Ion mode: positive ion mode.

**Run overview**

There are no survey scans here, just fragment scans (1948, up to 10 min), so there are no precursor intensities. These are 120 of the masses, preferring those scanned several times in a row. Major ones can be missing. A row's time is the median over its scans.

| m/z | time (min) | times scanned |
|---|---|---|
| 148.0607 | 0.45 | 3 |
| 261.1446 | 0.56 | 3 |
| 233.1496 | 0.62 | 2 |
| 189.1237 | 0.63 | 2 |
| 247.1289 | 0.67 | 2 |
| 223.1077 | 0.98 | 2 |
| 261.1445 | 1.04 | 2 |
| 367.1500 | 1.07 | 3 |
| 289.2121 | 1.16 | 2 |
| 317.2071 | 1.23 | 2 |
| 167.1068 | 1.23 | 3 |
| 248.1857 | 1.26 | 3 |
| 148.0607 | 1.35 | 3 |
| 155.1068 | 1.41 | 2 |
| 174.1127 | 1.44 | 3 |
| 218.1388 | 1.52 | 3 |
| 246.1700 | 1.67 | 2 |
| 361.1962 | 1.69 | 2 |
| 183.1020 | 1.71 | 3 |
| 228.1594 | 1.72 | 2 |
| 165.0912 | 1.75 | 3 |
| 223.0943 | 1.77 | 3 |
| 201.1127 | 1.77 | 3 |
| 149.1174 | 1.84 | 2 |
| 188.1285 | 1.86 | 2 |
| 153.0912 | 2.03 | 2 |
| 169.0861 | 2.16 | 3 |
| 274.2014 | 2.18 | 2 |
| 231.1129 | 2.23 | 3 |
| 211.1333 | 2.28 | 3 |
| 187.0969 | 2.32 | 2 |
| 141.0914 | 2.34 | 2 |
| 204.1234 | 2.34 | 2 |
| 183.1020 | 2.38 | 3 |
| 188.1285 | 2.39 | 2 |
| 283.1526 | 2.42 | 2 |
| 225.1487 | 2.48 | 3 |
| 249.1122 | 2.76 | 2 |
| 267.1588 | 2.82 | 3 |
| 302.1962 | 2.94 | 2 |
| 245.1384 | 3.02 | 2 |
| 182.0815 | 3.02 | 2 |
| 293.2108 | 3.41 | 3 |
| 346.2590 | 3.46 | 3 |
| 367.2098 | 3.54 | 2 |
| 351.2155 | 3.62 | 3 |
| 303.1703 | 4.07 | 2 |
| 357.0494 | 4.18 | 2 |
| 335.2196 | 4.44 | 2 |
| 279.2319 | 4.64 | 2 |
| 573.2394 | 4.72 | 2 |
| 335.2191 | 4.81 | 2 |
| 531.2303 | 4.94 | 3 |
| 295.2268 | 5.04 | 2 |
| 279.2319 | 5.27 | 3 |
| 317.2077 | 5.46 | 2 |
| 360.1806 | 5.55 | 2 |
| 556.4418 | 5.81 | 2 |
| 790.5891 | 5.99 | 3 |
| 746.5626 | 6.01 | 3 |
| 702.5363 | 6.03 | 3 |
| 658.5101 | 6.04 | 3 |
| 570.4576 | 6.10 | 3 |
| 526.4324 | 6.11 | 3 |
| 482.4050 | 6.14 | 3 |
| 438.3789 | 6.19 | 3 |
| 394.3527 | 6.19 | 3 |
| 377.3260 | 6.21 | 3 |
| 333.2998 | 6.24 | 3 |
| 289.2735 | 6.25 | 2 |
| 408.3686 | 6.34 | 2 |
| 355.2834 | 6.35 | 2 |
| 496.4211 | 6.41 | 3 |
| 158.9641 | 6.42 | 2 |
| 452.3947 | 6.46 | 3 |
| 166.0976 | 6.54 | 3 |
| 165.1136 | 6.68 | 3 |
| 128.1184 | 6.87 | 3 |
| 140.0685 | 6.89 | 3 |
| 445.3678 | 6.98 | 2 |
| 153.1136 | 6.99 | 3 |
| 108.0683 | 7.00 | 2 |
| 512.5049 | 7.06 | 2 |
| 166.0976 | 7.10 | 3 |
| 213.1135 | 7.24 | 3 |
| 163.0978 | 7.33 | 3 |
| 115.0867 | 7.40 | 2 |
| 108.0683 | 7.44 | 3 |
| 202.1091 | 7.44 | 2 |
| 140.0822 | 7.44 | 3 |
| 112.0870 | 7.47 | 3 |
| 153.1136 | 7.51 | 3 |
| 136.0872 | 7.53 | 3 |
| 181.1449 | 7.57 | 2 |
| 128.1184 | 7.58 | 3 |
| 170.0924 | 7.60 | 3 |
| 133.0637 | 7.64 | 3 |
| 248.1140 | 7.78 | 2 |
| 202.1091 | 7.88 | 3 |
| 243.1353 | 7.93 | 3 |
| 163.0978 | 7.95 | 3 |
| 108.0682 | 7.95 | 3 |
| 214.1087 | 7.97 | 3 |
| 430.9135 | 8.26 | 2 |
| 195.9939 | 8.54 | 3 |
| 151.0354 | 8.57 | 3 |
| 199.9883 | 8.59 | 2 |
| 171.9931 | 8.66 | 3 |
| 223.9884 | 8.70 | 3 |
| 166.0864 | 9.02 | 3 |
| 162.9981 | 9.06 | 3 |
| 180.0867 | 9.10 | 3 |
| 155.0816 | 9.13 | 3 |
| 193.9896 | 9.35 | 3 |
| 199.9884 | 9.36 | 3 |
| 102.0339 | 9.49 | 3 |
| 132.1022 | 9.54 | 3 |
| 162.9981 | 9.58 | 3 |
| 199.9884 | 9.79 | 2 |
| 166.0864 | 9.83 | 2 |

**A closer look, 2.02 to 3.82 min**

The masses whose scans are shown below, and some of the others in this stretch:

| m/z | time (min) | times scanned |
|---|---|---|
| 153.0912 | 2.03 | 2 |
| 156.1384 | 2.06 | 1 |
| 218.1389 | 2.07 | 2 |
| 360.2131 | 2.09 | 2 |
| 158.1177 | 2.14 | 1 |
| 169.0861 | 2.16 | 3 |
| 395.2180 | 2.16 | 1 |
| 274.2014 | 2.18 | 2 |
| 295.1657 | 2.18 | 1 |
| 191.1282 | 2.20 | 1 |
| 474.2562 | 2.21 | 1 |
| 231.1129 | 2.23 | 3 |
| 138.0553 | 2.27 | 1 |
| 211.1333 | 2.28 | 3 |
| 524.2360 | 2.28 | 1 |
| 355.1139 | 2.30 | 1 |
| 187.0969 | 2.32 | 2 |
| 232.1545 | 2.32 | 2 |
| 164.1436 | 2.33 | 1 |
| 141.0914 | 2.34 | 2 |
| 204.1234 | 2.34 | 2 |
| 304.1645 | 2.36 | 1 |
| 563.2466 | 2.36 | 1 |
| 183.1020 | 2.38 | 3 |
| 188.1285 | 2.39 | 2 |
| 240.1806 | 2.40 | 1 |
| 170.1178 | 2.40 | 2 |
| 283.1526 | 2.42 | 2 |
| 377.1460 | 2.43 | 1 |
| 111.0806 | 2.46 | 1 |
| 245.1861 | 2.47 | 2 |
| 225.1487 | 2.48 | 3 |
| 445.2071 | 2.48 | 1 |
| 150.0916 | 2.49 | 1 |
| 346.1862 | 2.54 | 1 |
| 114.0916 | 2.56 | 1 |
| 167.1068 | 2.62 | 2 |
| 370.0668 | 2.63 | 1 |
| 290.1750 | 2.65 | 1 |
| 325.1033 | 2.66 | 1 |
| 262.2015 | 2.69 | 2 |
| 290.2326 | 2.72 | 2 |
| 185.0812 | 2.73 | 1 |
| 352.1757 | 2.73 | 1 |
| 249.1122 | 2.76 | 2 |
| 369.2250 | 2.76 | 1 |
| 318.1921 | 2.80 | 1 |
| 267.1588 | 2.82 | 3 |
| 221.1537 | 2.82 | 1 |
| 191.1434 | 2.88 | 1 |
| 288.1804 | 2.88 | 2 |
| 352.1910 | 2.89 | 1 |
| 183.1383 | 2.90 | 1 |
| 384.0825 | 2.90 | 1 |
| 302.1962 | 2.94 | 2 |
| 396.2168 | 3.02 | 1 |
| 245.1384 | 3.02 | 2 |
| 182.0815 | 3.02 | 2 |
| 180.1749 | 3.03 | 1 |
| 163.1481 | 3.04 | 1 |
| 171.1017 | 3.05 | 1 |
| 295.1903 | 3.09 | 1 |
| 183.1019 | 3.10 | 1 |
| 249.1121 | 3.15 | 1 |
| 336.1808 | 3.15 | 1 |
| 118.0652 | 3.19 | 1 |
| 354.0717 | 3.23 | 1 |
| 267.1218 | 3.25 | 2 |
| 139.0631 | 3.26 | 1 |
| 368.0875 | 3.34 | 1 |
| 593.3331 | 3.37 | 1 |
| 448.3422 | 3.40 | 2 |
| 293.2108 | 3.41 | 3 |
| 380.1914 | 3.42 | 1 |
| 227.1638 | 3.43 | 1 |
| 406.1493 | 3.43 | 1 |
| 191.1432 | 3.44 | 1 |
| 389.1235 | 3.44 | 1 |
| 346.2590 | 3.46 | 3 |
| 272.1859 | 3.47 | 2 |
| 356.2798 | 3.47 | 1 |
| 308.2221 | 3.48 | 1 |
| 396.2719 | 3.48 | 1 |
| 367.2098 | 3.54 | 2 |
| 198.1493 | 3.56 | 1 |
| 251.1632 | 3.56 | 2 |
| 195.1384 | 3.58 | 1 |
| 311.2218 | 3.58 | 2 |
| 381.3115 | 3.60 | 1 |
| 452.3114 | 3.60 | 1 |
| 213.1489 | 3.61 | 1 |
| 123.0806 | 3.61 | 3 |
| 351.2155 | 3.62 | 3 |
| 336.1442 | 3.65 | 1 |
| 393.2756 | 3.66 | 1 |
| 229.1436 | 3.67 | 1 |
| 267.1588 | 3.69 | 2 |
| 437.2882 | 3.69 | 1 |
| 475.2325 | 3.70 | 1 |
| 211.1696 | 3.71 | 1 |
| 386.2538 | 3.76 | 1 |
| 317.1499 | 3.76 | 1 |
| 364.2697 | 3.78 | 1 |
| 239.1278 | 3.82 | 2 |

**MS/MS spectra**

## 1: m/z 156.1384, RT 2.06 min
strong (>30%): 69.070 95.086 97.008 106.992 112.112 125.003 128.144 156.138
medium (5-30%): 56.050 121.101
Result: Ion formula C9H18NO+; adduct and structure open.
Peak assignments: 56.050 = C3H6N+; 69.070 = C5H9+ (loss of C4H9NO); 95.086 = C7H11+ (loss of C2H7NO); 112.112 = C7H14N+ (loss of C2H4O); 121.101 = C9H13+ (loss of H2O + NH3); 128.144 = C8H18N+ (loss of CO); 156.138 = C9H18NO+ precursor

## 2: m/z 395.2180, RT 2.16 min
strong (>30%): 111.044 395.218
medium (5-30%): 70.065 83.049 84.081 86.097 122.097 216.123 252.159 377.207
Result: Ion C20H31N2O6+, likely [M+H]+ of C20H30N2O6; structure open.
Peak assignments: 70.065 = C4H8N+; 83.049 = C5H7O+; 84.081 = C5H10N+; 86.097 = C5H12N+; 111.044 = C6H7O2+; 122.097 = C8H12N+; 216.123 = C10H18NO4+; 252.159 = C14H22NO3+; 377.207 = C20H29N2O5+ (loss of H2O); 395.218 = C20H31N2O6+ precursor

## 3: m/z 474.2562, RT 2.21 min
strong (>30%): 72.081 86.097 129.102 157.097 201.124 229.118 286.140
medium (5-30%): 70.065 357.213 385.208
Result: Ion C20H36N5O8+, likely [M+H]+ of C20H35N5O8; structure open. Likely class: Polypeptides.
Peak assignments: 70.065 = C4H8N+; 72.081 = C4H10N+; 86.097 = C5H12N+; 129.102 = C6H13N2O+; 157.097 = C7H13N2O2+; 201.124 = C9H17N2O3+; 229.118 = C10H17N2O4+; 286.140 = C12H20N3O5+; 357.213 = C16H29N4O5+; 385.208 = C17H29N4O6+ (loss of C3H7NO2)

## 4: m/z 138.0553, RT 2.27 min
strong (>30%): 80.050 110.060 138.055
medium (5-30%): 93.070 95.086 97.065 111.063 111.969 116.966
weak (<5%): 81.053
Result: Ion formula C7H8NO2+; adduct and structure open.
Peak assignments: 80.050 = C5H6N+ (loss of C2H2O2); 110.060 = C6H8NO+ (loss of CO); 138.055 = C7H8NO2+ precursor

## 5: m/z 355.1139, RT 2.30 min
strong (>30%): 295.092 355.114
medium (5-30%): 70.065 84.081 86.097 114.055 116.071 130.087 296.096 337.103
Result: Ion C15H19N2O8+; neutral C15H18N2O8, RDBE 8; structure open.
Peak assignments: 70.065 = C4H8N+; 84.081 = C5H10N+; 86.097 = C5H12N+; 114.055 = C5H8NO2+; 116.071 = C5H10NO2+; 130.087 = C6H12NO2+; 295.092 = C13H15N2O6+ (loss of C2H4O2); 337.103 = C15H17N2O7+ (loss of H2O); 355.114 = C15H19N2O8+ precursor

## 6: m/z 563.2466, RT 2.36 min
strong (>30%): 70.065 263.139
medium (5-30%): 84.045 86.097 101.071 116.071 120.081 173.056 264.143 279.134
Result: Ion formula C25H35N6O9+; adduct and structure open.
Peak assignments: 70.065 = C4H8N+; 84.045 = C4H6NO+; 86.097 = C5H12N+; 101.071 = C4H9N2O+; 116.071 = C5H10NO2+; 120.081 = C8H10N+; 173.056 = C6H9N2O4+; 263.139 = C14H19N2O3+; 279.134 = C14H19N2O4+

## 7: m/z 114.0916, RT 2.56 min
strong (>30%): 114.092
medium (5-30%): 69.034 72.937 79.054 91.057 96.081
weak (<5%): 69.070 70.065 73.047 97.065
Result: Ion C6H12NO+, likely [M+H]+ of C6H11NO; structure open.
Peak assignments: 69.034 = C4H5O+ (loss of C2H7N); 69.070 = C5H9+ (loss of CH3NO); 70.065 = C4H8N+ (loss of C2H4O); 79.054 = C6H7+ (loss of H2O + NH3); 96.081 = C6H10N+ (loss of H2O); 97.065 = C6H9O+ (loss of NH3); 114.092 = C6H12NO+ precursor
Candidates, with the chance of each: Caprolactam, OC1=NCCCCC1 as [M+H]+ 18%; Leucine, CC(C)CC(N)C(=O)O as [M+H-H2O]+ 5%; Aminocaproic acid, NCCCCCC(=O)O as [M+H-H2O]+ 4%; something else 73%

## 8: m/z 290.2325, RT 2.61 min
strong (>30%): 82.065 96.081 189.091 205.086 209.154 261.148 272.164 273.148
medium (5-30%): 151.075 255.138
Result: Ion formula probably C15H32NO4+. A better scan would help confirm this.

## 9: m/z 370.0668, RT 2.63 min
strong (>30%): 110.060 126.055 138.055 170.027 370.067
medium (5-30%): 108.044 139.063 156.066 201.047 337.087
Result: Ion C15H14F2N3O4S+, likely [M+H]+ of C15H13F2N3O4S; structure open. Likely class: Benzimidazoles.
Peak assignments: 108.044 = C6H6NO+; 110.060 = C6H8NO+; 126.055 = C6H8NO2+; 138.055 = C7H8NO2+; 370.067 = C15H14F2N3O4S+ precursor

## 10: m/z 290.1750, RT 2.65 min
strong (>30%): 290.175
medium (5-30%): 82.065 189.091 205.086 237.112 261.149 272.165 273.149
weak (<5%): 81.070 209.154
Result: Ion formula C17H24NO3+; adduct and structure open.
Peak assignments: 81.070 = C6H9+; 82.065 = C5H8N+; 189.091 = C12H13O2+; 205.086 = C12H13O3+ (loss of C5H11N); 209.154 = C13H21O2+ (loss of C4H3NO); 261.149 = C16H21O3+ (loss of CH3N); 272.165 = C17H22NO2+ (loss of H2O); 273.149 = C17H21O3+ (loss of NH3); 290.175 = C17H24NO3+ precursor

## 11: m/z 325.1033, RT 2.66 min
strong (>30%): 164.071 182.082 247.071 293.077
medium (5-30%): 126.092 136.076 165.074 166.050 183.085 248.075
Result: Ion C14H17N2O7+, likely [M+H]+ of C14H16N2O7; structure open. Likely class: Carboxylic acids and derivatives.
Peak assignments: 126.092 = C7H12NO+; 136.076 = C8H10NO+; 164.071 = C9H10NO2+; 166.050 = C8H8NO3+; 182.082 = C9H12NO3+; 247.071 = C12H11N2O4+ (loss of C2H6O3); 293.077 = C13H13N2O6+ (loss of CH4O)
Candidates for C14H16N2O7 [M+H]+, with the chance of each: CCOc1cc(NC(=O)C(=O)NCC(=O)O)ccc1C(=O)OC (in silico) 21%; something else 79%

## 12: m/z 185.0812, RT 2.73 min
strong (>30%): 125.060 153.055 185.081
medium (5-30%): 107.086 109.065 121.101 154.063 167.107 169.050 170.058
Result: Formula C9H12O4, ion [M+H]+. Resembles 3,4,5-Trimethoxyphenol (COc1cc(O)cc(OC)c1OC) but not peak for peak; possibly an isomer.
Peak assignments: 125.060 = C7H9O2+ (loss of C2H4O2); 153.055 = C8H9O3+ (loss of CH4O); 154.063 = C8H10O3+•; 185.081 = C9H13O4+ precursor

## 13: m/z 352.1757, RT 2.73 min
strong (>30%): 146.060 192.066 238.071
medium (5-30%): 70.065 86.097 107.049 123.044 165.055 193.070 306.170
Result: Ion C18H26NO6+, likely [M+H]+ of C18H25NO6; structure open. Likely class: Carboxylic acids and derivatives.
Peak assignments: 70.065 = C4H8N+; 86.097 = C5H12N+; 107.049 = C7H7O+; 123.044 = C7H7O2+; 146.060 = C9H8NO+; 165.055 = C9H9O3+; 192.066 = C10H10NO3+; 238.071 = C11H12NO5+; 306.170 = C17H24NO4+ (loss of CH2O2)

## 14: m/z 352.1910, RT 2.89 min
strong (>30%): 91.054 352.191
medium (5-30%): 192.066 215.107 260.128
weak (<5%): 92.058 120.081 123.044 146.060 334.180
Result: Ion formula C22H26NO3+; adduct and structure open. Likely class: Piperidines.
Peak assignments: 91.054 = C7H7+; 146.060 = C9H8NO+; 192.066 = C10H10NO3+; 215.107 = C14H15O2+; 260.128 = C15H18NO3+ (loss of C7H8); 352.191 = C22H26NO3+ precursor

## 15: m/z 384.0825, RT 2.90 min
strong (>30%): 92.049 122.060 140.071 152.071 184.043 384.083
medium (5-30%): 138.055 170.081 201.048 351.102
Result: Ion C16H16F2N3O4S+, likely [M+H]+ of C16H15F2N3O4S; structure open. Likely class: Benzimidazoles.
Peak assignments: 92.049 = C6H6N+; 122.060 = C7H8NO+; 152.071 = C8H10NO2+; 184.043 = C8H10NO2S+; 384.083 = C16H16F2N3O4S+ precursor
Candidates for C16H15F2N3O4S [M+H]+, with the chance of each: COc1ccnc(CSn2cnc3c2CCC2=C3OC(F)(F)O2)c1OC 16%; COc1ccnc(CSc2nc3cc(OC(F)F)c(O)cc3[nH]2)c1OC (in silico) 9%; Pantoprazole, COc1ccnc(CS(=O)c2nc3cc(OC(F)F)ccc3[nH]2)c1OC 4%; something else 71%

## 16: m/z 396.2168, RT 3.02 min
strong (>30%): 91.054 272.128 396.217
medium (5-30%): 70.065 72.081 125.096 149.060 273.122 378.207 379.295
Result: Ion C24H30NO4+, likely [M+H]+ of C24H29NO4; structure open.
Peak assignments: 70.065 = C4H8N+; 72.081 = C4H10N+; 91.054 = C7H7+; 125.096 = C8H13O+; 149.060 = C9H9O2+; 272.128 = C16H18NO3+; 378.207 = C24H28NO3+ (loss of H2O); 396.217 = C24H30NO4+ precursor

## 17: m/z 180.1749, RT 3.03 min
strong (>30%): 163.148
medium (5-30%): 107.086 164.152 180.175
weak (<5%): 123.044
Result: Ion formula C12H22N+; adduct and structure open. Likely class: Organonitrogen compounds.
Peak assignments: 107.086 = C8H11+ (loss of C4H11N); 163.148 = C12H19+ (loss of NH3); 180.175 = C12H22N+ precursor

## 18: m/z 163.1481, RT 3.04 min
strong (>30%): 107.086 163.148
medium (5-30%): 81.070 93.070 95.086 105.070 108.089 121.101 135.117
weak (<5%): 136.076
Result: Ion formula C12H19+; adduct and structure open.
Peak assignments: 81.070 = C6H9+ (loss of C6H10); 93.070 = C7H9+ (loss of C5H10); 95.086 = C7H11+ (loss of C5H8); 105.070 = C8H9+ (loss of C4H10); 107.086 = C8H11+ (loss of C4H8); 121.101 = C9H13+ (loss of C3H6); 135.117 = C10H15+ (loss of C2H4); 163.148 = C12H19+ precursor

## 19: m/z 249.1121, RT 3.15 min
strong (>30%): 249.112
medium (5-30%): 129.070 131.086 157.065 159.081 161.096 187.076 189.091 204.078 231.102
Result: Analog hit: 1-[3-hydroxy-2-(2-hydroxypropan-2-yl)-2,3-dihydro-1-benzofuran-5-yl]ethanone | CC(=O)c1ccc2c(c1)C(O)C(C(C)(C)O)O2 | [M+H-H2O]+ | delta +30.0106 | +CH2O. (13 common, 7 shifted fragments) Ion formula C14H17O4+. The scaffold is a hypothesis.
Peak assignments: 129.070 = C10H9+; 131.086 = C10H11+; 157.065 = C11H9O+ (loss of C3H8O3); 159.081 = C11H11O+ (loss of C3H6O3); 161.096 = C11H13O+ (loss of C3H4O3); 187.076 = C12H11O2+ (loss of C2H6O2); 189.091 = C12H13O2+ (loss of C2H4O2); 204.078 = C12H12O3+•; 231.102 = C14H15O3+ (loss of H2O); 249.112 = C14H17O4+ precursor

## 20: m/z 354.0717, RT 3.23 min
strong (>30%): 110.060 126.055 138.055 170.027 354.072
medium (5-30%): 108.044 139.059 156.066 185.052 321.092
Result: [M+H]+ of 4'-O-Demethyl pantoprazole sulfide (C15H13F2N3O3S); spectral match. COc1c(CSc2nc3ccc(OC(F)F)cc3[nH]2)[nH]ccc1=O.
Peak assignments: 108.044 = C6H6NO+; 110.060 = C6H8NO+; 126.055 = C6H8NO2+ (*c1[nH]ccc(=O)c1OC); 138.055 = C7H8NO2+ (*Cc1[nH]ccc(=O)c1OC); 170.027 = C7H8NO2S+ (*SCc1[nH]ccc(=O)c1OC); 185.052 = C8H7F2N2O+ (*c1nc2ccc(OC(F)F)cc2[nH]1); 354.072 = C15H14F2N3O3S+ precursor

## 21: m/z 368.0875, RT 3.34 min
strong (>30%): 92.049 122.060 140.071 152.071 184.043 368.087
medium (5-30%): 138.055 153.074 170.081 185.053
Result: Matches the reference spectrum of Pantoprazole sulfide. Formula C16H15F2N3O3S, ion [M+H]+, structure COc1ccnc(CSc2nc3cc(OC(F)F)ccc3[nH]2)c1OC.
Peak assignments: 92.049 = C6H6N+; 122.060 = C7H8NO+; 138.055 = C7H8NO2+ (*c1nccc(OC)c1OC); 152.071 = C8H10NO2+ (*Cc1nccc(OC)c1OC); 184.043 = C8H10NO2S+ (*SCc1nccc(OC)c1OC); 185.053 = C8H7F2N2O+ (*c1nc2cc(OC(F)F)ccc2[nH]1); 368.087 = C16H16F2N3O3S+ precursor

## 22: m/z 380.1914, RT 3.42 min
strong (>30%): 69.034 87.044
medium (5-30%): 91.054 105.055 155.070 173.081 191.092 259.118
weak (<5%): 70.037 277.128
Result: Likely CC(O)CC(=O)OC(C)CC(=O)OC(C)CC(=O)OC(C)CC(=O)O (C16H26O9, [M+NH4]+). Likely class: Carboxylic acids and derivatives.
Peak assignments: 69.034 = C4H5O+; 87.044 = C4H7O2+; 91.054 = C7H7+; 105.055 = C4H9O3+; 155.070 = C8H11O3+; 173.081 = C8H13O4+; 191.092 = C8H15O5+; 259.118 = C12H19O6+
Candidates for C16H26O9 [M+NH4]+, with the chance of each: CC(O)CC(=O)OC(C)CC(=O)OC(C)CC(=O)OC(C)CC(=O)O 78%; something else 22%

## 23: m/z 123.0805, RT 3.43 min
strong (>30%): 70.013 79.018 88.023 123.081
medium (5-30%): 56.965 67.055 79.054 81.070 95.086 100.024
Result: Ion C8H11O+, likely [M+H]+ of C8H10O; structure open.
Peak assignments: 67.055 = C5H7+ (loss of C3H4O); 79.018 = C5H3O+ (loss of C3H8); 79.054 = C6H7+ (loss of C2H4O); 81.070 = C6H9+ (loss of C2H2O); 95.086 = C7H11+ (loss of CO); 123.081 = C8H11O+ precursor

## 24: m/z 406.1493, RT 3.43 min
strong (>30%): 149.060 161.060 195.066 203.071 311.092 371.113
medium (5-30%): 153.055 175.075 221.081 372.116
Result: Ion formula C20H24NO8+; adduct and structure open.
Peak assignments: 149.060 = C9H9O2+; 153.055 = C8H9O3+; 161.060 = C10H9O2+; 175.075 = C11H11O2+; 195.066 = C10H11O4+; 203.071 = C12H11O3+; 221.081 = C12H13O4+; 311.092 = C18H15O5+; 371.113 = C20H19O7+ (loss of H2O + NH3)

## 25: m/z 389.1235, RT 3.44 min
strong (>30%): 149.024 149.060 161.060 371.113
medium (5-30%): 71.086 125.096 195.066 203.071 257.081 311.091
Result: Ion formula probably C20H21O8+.
Peak assignments: 71.086 = C5H11+; 125.096 = C8H13O+; 149.024 = C8H5O3+; 149.060 = C9H9O2+; 161.060 = C10H9O2+; 195.066 = C10H11O4+; 203.071 = C12H11O3+; 257.081 = C15H13O4+; 311.091 = C18H15O5+ (loss of C2H6O3); 371.113 = C20H19O7+ (loss of H2O)

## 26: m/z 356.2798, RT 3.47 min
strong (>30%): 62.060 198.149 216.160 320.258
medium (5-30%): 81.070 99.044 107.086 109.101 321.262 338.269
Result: Ion formula C20H38NO4+; adduct and structure open.
Peak assignments: 62.060 = C2H8NO+; 81.070 = C6H9+; 99.044 = C5H7O2+; 107.086 = C8H11+; 109.101 = C8H13+; 198.149 = C11H20NO2+; 216.160 = C11H22NO3+; 320.258 = C20H34NO2+ (loss of 2 H2O); 338.269 = C20H36NO3+ (loss of H2O)

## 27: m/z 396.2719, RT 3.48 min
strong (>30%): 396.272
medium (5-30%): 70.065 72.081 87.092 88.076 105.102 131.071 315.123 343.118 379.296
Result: Ion formula C20H39NNaO5+; adduct and structure open. This ion alone may not settle the call.
Peak assignments: 70.065 = C4H8N+; 72.081 = C4H10N+; 88.076 = C4H10NO+; 131.071 = C6H11O3+; 396.272 = C20H39NNaO5+ precursor

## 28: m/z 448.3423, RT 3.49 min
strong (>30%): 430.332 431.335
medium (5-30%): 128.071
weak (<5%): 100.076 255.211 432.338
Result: Ion formula C27H46NO4+; adduct and structure open. Likely class: Steroids and steroid derivatives.
Peak assignments: 128.071 = C6H10NO2+; 430.332 = C27H44NO3+ (loss of H2O)

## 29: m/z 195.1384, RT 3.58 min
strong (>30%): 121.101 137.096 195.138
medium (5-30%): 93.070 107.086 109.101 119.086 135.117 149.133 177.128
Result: Ion formula C12H19O2+; adduct and structure open.
Peak assignments: 93.070 = C7H9+; 107.086 = C8H11+ (loss of C4H8O2); 109.101 = C8H13+ (loss of C4H6O2); 119.086 = C9H11+ (loss of C3H8O2); 121.101 = C9H13+ (loss of C3H6O2); 135.117 = C10H15+ (loss of C2H4O2); 137.096 = C9H13O+ (loss of C3H6O); 149.133 = C11H17+ (loss of CH2O2); 177.128 = C12H17O+ (loss of H2O); 195.138 = C12H19O2+ precursor

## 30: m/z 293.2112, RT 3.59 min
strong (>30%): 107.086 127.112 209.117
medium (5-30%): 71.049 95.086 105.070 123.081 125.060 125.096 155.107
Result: Ion formula C18H29O3+; adduct and structure open.
Peak assignments: 71.049 = C4H7O+; 95.086 = C7H11+; 105.070 = C8H9+; 107.086 = C8H11+; 123.081 = C8H11O+; 125.060 = C7H9O2+; 125.096 = C8H13O+; 127.112 = C8H15O+; 155.107 = C9H15O2+; 209.117 = C12H17O3+ (loss of C6H12)

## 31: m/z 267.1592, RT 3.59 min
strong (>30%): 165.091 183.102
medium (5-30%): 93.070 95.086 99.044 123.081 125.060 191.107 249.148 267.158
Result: Ion formula C15H23O4+; adduct and structure open.
Peak assignments: 93.070 = C7H9+; 95.086 = C7H11+; 99.044 = C5H7O2+; 123.081 = C8H11O+; 125.060 = C7H9O2+; 165.091 = C10H13O2+; 183.102 = C10H15O3+ (loss of C5H8O); 191.107 = C12H15O2+ (loss of C3H8O2); 249.148 = C15H21O3+ (loss of H2O); 267.158 = C15H23O4+ precursor

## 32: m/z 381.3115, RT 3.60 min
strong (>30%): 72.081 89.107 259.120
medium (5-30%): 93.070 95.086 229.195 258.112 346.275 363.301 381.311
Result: Ion C22H41N2O3+, likely [M+H]+ of C22H40N2O3; structure open.
Peak assignments: 72.081 = C4H10N+; 89.107 = C4H13N2+; 93.070 = C7H9+; 95.086 = C7H11+; 346.275 = C22H36NO2+ (loss of H2O + NH3); 363.301 = C22H39N2O2+ (loss of H2O); 381.311 = C22H41N2O3+ precursor

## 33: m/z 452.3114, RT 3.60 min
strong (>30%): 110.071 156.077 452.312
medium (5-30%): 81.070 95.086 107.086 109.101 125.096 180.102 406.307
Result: Ion formula probably C24H42N3O5+.
Peak assignments: 81.070 = C6H9+; 95.086 = C7H11+; 107.086 = C8H11+; 109.101 = C8H13+; 110.071 = C5H8N3+; 125.096 = C8H13O+; 156.077 = C6H10N3O2+; 180.102 = C10H14NO2+; 406.307 = C23H40N3O3+ (loss of CH2O2); 452.312 = C24H42N3O5+ precursor

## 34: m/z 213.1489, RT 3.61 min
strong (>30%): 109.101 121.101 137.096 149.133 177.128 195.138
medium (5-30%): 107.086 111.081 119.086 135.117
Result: Ion C12H21O3+, likely [M+H]+ of C12H20O3; structure open.
Peak assignments: 107.086 = C8H11+; 109.101 = C8H13+; 111.081 = C7H11O+; 119.086 = C9H11+; 121.101 = C9H13+ (loss of C3H8O3); 135.117 = C10H15+ (loss of C2H6O3); 137.096 = C9H13O+ (loss of C3H8O2); 149.133 = C11H17+ (loss of CH2O2 + H2O); 177.128 = C12H17O+ (loss of 2 H2O); 195.138 = C12H19O2+ (loss of H2O)

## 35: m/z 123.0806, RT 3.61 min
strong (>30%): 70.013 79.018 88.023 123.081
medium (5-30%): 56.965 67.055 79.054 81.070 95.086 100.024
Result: Ion C8H11O+, likely [M+H]+ of C8H10O; structure open.
Peak assignments: 67.055 = C5H7+ (loss of C3H4O); 79.018 = C5H3O+ (loss of C3H8); 79.054 = C6H7+ (loss of C2H4O); 81.070 = C6H9+ (loss of C2H2O); 95.086 = C7H11+ (loss of CO); 123.081 = C8H11O+ precursor

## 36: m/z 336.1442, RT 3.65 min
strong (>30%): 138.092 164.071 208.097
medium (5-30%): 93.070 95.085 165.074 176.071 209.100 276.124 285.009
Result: Ion formula C17H22NO6+; adduct and structure open.
Peak assignments: 93.070 = C7H9+; 95.085 = C7H11+; 138.092 = C8H12NO+; 164.071 = C9H10NO2+; 176.071 = C10H10NO2+; 208.097 = C11H14NO3+; 276.124 = C15H18NO4+ (loss of C2H4O2)

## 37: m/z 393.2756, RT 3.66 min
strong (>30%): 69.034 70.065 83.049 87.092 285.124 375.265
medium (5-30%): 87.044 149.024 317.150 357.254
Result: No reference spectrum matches. Formula candidates: C22H37N2O4+ 0.78. Top candidate: [M+H]+ of C22H36N2O4. Under C22H37N2O4+: fragments: 375.265 C22H35N2O3+, 357.254 C22H33N2O2+, 149.024 C8H5O3+, 87.092 C4H11N2+, 87.044 C4H7O2+, 83.049 C5H7O+, 70.065 C4H8N+, 69.034 C4H5O+. Mass differences fit H2O to 375.265, 2 H2O to 357.254.

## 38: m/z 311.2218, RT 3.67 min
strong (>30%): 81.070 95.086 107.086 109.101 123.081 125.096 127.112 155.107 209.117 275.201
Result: Ion formula C18H31O4+; adduct and structure open.
Peak assignments: 81.070 = C6H9+; 95.086 = C7H11+; 107.086 = C8H11+; 109.101 = C8H13+; 123.081 = C8H11O+; 125.096 = C8H13O+; 127.112 = C8H15O+; 155.107 = C9H15O2+; 209.117 = C12H17O3+; 275.201 = C18H27O2+ (loss of 2 H2O)

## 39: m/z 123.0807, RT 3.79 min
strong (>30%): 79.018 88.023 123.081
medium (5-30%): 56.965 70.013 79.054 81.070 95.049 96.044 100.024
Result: Ion C8H11O+, likely [M+H]+ of C8H10O; structure open.
Peak assignments: 79.018 = C5H3O+ (loss of C3H8); 79.054 = C6H7+ (loss of C2H4O); 81.070 = C6H9+ (loss of C2H2O); 95.049 = C6H7O+ (loss of C2H4); 123.081 = C8H11O+ precursor

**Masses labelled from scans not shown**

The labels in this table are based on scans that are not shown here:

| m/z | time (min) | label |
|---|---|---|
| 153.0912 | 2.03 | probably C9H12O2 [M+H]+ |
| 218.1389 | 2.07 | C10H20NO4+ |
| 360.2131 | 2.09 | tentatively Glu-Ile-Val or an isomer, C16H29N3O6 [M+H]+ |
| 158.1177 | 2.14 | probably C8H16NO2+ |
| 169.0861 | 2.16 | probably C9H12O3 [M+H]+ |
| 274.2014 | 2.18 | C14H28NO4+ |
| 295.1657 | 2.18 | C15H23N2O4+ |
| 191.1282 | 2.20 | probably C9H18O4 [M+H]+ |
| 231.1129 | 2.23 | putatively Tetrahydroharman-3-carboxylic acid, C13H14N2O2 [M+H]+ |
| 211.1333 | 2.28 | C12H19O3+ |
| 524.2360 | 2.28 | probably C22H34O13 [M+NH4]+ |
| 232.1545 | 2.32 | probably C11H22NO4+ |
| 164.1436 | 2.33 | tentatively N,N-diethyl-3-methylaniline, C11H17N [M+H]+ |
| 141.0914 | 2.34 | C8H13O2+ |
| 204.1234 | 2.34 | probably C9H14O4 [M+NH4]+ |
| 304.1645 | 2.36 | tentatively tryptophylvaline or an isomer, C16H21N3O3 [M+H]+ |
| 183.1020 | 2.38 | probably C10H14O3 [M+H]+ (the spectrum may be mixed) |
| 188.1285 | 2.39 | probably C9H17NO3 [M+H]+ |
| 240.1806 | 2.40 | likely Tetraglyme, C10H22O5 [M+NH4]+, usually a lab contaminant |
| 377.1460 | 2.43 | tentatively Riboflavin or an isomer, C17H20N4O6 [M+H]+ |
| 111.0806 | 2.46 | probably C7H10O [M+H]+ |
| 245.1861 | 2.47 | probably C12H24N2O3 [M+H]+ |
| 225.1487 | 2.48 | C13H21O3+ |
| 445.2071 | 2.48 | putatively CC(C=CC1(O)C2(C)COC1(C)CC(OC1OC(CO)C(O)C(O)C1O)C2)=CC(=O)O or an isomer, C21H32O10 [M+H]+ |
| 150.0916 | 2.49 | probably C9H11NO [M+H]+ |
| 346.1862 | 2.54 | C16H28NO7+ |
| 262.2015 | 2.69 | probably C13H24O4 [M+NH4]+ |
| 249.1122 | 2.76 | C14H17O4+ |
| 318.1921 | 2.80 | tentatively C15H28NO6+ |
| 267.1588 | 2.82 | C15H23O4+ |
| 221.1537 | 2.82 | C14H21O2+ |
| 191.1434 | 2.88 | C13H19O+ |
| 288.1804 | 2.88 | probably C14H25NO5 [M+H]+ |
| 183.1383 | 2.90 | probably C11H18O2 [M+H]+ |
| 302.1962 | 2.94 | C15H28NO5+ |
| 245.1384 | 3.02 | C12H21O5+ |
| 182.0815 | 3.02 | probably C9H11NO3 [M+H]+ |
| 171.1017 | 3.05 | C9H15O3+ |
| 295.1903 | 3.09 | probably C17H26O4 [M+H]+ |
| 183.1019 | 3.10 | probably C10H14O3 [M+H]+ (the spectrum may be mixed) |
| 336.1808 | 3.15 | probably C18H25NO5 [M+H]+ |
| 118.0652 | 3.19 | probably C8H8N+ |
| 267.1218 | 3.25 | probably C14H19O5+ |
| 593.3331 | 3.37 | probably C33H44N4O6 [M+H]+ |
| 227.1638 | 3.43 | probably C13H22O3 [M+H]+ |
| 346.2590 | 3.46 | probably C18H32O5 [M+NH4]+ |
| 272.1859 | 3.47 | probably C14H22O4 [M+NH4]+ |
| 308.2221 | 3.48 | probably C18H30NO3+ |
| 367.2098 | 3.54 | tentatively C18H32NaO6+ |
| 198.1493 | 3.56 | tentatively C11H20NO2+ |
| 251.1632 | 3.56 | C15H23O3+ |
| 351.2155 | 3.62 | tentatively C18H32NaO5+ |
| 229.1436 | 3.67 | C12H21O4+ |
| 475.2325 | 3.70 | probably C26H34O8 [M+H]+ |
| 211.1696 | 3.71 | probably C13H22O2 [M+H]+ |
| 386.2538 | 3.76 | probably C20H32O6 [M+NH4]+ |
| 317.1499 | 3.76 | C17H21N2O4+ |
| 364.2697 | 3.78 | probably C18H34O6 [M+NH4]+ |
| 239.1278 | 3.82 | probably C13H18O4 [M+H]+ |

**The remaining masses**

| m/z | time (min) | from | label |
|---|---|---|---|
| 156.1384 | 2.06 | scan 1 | C9H18NO+ |
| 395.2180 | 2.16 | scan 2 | probably C20H30N2O6 [M+H]+ |
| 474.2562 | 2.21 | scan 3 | probably C20H35N5O8 [M+H]+ |
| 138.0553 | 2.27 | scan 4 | C7H8NO2+ |
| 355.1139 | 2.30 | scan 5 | C15H19N2O8+ |
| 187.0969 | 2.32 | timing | probably [M+H]+ of the molecule that gives 204.1234 (C9H14O4) |
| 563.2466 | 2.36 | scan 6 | C25H35N6O9+ |
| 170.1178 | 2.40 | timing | probably [M+H-H2O]+ of the molecule that gives 188.1285 (C9H17NO3) |
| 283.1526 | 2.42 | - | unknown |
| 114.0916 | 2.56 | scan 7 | probably C6H11NO [M+H]+ |
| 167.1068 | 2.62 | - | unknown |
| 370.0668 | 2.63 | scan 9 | probably C15H13F2N3O4S [M+H]+ |
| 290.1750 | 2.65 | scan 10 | C17H24NO3+ |
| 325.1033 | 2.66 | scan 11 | probably C14H16N2O7 [M+H]+ |
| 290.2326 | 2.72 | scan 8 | tentatively C15H32NO4+ |
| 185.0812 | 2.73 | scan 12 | tentatively 3,4,5-Trimethoxyphenol or an isomer, C9H12O4 [M+H]+ |
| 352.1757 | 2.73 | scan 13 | probably C18H25NO6 [M+H]+ |
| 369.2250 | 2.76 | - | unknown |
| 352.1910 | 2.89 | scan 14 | C22H26NO3+ |
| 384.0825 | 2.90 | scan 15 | probably C16H15F2N3O4S [M+H]+ |
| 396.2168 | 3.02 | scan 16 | probably C24H29NO4 [M+H]+ |
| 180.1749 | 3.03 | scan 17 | C12H22N+ |
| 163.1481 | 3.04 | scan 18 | C12H19+ |
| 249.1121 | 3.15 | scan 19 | C14H17O4+ |
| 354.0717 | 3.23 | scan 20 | putatively 4'-O-Demethyl pantoprazole sulfide, C15H13F2N3O3S [M+H]+ |
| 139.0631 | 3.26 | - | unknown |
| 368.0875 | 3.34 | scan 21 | putatively Pantoprazole sulfide, C16H15F2N3O3S [M+H]+ |
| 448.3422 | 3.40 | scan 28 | C27H46NO4+ |
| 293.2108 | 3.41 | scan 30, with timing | probably [M+H-2H2O]+ of the molecule that gives 346.2590 (C18H32O5) |
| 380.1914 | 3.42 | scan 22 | likely CC(O)CC(=O)OC(C)CC(=O)OC(C)CC(=O)OC(C)CC(=O)O, C16H26O9 [M+NH4]+ |
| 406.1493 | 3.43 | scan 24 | C20H24NO8+ |
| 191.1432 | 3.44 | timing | probably [M+H-2H2O]+ of the molecule that gives 227.1638 (C13H22O3) |
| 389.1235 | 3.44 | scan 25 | tentatively C20H21O8+ |
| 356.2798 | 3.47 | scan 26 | C20H38NO4+ |
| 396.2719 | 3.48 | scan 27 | probably C20H39NNaO5+ |
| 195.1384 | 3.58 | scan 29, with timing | probably [M+H-H2O]+ of the molecule that gives 213.1489 (C12H20O3) |
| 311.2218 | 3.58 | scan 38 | C18H31O4+ |
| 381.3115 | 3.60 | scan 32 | probably C22H40N2O3 [M+H]+ |
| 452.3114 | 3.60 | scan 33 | tentatively C24H42N3O5+ |
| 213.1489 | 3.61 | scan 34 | probably C12H20O3 [M+H]+ |
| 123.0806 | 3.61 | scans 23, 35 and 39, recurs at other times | probably C8H10O [M+H]+ (perhaps background, or a peak's tail) |
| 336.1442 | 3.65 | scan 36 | C17H22NO6+ |
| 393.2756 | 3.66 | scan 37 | unknown |
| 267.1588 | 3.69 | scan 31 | C15H23O4+ |
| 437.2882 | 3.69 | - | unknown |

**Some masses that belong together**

- At 2.34 min, 2 masses probably come from one molecule, C9H14O4: 204.1234 [M+NH4]+ and 187.0969 [M+H]+.
- At 2.39 min, 2 masses probably come from one molecule, C9H17NO3: 188.1285 [M+H]+ and 170.1178 [M+H-H2O]+.
- At 3.43 min, 2 masses probably come from one molecule, C13H22O3: 227.1638 [M+H]+ and 191.1432 [M+H-2H2O]+.
- At 3.46 min, 2 masses probably come from one molecule, C18H32O5: 346.2590 [M+NH4]+ and 293.2108 [M+H-2H2O]+.
- At 3.61 min, 2 masses probably come from one molecule, C12H20O3: 213.1489 [M+H]+ and 195.1384 [M+H-H2O]+.